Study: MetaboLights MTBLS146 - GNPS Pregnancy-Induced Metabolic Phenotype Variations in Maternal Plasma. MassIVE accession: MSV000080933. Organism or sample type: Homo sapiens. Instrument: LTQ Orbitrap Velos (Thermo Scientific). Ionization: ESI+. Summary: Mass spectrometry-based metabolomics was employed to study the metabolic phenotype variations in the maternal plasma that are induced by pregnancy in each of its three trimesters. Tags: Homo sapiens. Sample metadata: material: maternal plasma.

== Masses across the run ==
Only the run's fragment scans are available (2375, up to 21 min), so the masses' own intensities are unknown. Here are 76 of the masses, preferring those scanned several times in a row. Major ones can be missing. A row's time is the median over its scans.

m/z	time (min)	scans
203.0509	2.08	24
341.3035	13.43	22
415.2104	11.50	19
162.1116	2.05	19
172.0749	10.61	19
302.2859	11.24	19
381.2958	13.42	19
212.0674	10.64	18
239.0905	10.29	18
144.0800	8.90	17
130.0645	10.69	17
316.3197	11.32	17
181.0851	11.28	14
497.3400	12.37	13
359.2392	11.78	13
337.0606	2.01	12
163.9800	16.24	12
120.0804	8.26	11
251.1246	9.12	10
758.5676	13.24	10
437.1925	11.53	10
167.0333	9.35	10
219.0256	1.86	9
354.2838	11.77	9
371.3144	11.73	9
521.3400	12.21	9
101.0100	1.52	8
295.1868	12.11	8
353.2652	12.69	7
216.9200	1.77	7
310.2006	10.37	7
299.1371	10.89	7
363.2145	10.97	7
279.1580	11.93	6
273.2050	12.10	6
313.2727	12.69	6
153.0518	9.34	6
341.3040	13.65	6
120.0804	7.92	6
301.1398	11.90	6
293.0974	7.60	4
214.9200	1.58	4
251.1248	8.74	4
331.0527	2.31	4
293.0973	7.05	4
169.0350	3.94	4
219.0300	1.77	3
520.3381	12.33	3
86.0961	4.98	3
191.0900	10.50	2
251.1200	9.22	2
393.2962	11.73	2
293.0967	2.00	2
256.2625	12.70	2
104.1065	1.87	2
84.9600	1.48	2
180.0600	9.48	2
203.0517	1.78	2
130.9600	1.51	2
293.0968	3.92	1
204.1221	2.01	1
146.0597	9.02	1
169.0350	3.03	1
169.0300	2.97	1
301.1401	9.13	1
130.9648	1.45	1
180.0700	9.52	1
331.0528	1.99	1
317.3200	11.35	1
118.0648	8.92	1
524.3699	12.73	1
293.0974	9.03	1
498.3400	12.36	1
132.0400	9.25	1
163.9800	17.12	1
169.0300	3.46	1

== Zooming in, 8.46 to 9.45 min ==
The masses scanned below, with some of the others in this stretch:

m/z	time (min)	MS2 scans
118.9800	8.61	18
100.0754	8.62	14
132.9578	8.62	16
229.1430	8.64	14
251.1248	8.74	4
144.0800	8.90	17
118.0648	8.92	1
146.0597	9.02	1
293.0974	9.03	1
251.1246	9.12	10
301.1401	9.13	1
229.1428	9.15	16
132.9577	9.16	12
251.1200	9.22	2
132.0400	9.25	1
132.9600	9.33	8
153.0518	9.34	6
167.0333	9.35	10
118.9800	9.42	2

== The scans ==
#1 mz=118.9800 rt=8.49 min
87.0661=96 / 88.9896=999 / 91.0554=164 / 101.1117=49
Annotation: Likely inorganic or metal-containing ion. This scan alone may not settle the call. Confidence 0.78.

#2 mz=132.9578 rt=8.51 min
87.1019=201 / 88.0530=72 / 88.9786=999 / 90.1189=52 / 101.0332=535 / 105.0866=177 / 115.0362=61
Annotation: Likely inorganic or metal-containing ion. This scan alone may not settle the call. Confidence 0.68.

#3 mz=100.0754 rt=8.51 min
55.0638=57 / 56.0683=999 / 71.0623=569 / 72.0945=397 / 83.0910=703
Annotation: Best ion formula, uncertain: C5H10NO+. This scan alone may not settle the call. Some main peaks are unassigned, so the spectrum may be mixed.

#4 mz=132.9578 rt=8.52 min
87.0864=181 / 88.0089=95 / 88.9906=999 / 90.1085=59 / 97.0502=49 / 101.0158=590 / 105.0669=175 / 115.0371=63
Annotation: Likely inorganic or metal-containing ion. This scan alone may not settle the call. Confidence 0.64.

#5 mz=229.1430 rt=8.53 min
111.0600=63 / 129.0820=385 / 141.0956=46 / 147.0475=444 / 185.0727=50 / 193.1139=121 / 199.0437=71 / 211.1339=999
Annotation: Best ion formula, uncertain: C12H21O4+. Confidence 0.57.
Peak assignments:
  211.1339 = C12H19O3+ loss of H2O

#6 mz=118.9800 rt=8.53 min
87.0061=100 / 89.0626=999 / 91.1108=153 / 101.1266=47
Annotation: Likely inorganic or metal-containing ion. This scan alone may not settle the call. Confidence 0.78.

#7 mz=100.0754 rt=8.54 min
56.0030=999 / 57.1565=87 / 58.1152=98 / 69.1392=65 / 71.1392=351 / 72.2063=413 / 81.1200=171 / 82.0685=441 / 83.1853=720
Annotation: Best ion formula, uncertain: C5H10NO+. Some main peaks are unassigned, so the spectrum may be mixed.

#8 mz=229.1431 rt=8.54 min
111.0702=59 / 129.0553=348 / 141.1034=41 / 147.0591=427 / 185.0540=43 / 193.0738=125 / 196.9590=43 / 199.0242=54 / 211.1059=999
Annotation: Ion formula C12H21O4+; adduct and structure open. This scan alone may not settle the call. Some main peaks are unassigned, so the spectrum may be mixed.

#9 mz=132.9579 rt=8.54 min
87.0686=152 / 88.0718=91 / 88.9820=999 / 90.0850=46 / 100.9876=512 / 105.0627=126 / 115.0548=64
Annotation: Likely inorganic or metal-containing ion. This scan alone may not settle the call. Confidence 0.64.

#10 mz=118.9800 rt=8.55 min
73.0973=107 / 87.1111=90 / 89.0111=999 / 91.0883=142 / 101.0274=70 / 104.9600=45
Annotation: Likely inorganic or metal-containing ion. This scan alone may not settle the call. Confidence 0.78.

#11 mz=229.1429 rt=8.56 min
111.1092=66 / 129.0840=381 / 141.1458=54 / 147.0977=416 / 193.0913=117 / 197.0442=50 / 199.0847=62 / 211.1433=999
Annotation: Best ion formula, uncertain: C12H21O4+. This scan alone may not settle the call. Some main peaks are unassigned, so the spectrum may be mixed.

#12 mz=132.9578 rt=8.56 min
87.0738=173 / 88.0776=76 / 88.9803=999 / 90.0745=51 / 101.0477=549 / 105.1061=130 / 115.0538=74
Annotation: Likely inorganic or metal-containing ion. This scan alone may not settle the call. Confidence 0.65.

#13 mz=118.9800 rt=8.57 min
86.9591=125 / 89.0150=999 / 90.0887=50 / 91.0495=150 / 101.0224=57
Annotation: Likely inorganic or metal-containing ion. This scan alone may not settle the call. Confidence 0.78.

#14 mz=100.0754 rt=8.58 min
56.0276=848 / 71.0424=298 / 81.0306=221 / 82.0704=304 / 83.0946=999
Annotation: Best ion formula, uncertain: C5H10NO+. This scan alone may not settle the call. Some main peaks are unassigned, so the spectrum may be mixed.

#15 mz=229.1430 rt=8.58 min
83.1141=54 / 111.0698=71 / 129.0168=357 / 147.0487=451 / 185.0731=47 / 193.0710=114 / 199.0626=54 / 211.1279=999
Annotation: Best ion formula, uncertain: C12H21O4+. This scan alone may not settle the call. Some main peaks are unassigned, so the spectrum may be mixed.

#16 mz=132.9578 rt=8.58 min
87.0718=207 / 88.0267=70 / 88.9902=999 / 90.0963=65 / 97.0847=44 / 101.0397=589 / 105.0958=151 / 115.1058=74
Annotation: Likely inorganic or metal-containing ion. This scan alone may not settle the call. Confidence 0.67.

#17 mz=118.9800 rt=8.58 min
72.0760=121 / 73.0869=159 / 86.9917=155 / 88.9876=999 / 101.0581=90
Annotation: Likely inorganic or metal-containing ion. This scan alone may not settle the call. Confidence 0.78.

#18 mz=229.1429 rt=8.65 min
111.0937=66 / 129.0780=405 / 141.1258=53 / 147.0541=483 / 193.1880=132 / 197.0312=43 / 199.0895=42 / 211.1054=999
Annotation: Best ion formula, uncertain: C12H21O4+. This scan alone may not settle the call. Some main peaks are unassigned, so the spectrum may be mixed.

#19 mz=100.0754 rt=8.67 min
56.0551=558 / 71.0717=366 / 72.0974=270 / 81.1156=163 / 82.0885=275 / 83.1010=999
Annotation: Best ion formula, uncertain: C5H10NO+. Some main peaks are unassigned, so the spectrum may be mixed.

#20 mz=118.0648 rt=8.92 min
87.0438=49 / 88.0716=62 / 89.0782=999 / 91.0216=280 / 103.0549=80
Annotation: Best ion formula, uncertain: C8H8N+. This scan alone may not settle the call. Some main peaks are unassigned, so the spectrum may be mixed.

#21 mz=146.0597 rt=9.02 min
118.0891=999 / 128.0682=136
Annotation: Best ion formula, uncertain: C9H8NO+. This scan alone may not settle the call. Some main peaks are unassigned, so the spectrum may be mixed.

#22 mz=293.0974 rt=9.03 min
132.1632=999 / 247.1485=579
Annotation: Best ion formula, uncertain: C10H17N2O8+. Another ion of the same compound would help confirm this. Some main peaks are unassigned, so the spectrum may be mixed.

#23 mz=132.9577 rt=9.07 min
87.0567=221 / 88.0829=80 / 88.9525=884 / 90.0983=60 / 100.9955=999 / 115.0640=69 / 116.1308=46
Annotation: Likely inorganic or metal-containing ion. This scan alone may not settle the call. Confidence 0.78.

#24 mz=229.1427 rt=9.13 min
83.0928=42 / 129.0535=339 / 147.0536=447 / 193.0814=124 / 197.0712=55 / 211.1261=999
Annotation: Best ion formula, uncertain: C12H21O4+. This scan alone may not settle the call. Some main peaks are unassigned, so the spectrum may be mixed.

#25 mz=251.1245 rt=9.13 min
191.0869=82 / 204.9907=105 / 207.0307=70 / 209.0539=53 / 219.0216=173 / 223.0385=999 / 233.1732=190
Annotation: Ion formula C12H20NaO4+; adduct and structure open. Another ion of the same compound would help confirm this. Some main peaks are unassigned, so the spectrum may be mixed.

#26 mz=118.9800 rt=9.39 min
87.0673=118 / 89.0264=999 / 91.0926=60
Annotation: Likely inorganic or metal-containing ion. This scan alone may not settle the call. Confidence 0.78.

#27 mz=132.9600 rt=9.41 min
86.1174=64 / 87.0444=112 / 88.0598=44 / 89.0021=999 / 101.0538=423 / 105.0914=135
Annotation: Likely inorganic or metal-containing ion. This scan alone may not settle the call. Confidence 0.78.

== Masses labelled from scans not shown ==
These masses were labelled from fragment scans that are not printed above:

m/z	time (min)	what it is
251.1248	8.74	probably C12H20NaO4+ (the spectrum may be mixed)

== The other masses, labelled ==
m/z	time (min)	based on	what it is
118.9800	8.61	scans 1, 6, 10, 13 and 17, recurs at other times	probably an inorganic or metal-containing ion (perhaps background, or a peak's tail)
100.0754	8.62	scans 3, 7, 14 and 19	tentatively C5H10NO+ (the spectrum may be mixed)
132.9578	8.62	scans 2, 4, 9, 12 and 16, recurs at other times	probably an inorganic or metal-containing ion (perhaps background, or a peak's tail)
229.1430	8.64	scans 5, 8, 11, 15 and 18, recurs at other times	tentatively C12H21O4+ (perhaps background, or a peak's tail)
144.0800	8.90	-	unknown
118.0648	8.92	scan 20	tentatively C8H8N+ (the spectrum may be mixed)
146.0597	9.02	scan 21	tentatively C9H8NO+ (the spectrum may be mixed)
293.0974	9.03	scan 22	tentatively C10H17N2O8+ (the spectrum may be mixed)
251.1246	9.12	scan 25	probably C12H20NaO4+ (the spectrum may be mixed)
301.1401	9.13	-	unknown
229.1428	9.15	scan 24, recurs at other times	tentatively C12H21O4+ (the spectrum may be mixed) (perhaps background, or a peak's tail)
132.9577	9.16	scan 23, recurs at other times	probably an inorganic or metal-containing ion (perhaps background, or a peak's tail)
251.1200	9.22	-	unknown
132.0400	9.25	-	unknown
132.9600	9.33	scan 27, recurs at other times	probably an inorganic or metal-containing ion (perhaps background, or a peak's tail)
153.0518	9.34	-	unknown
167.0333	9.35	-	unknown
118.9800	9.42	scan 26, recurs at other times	probably an inorganic or metal-containing ion (perhaps background, or a peak's tail)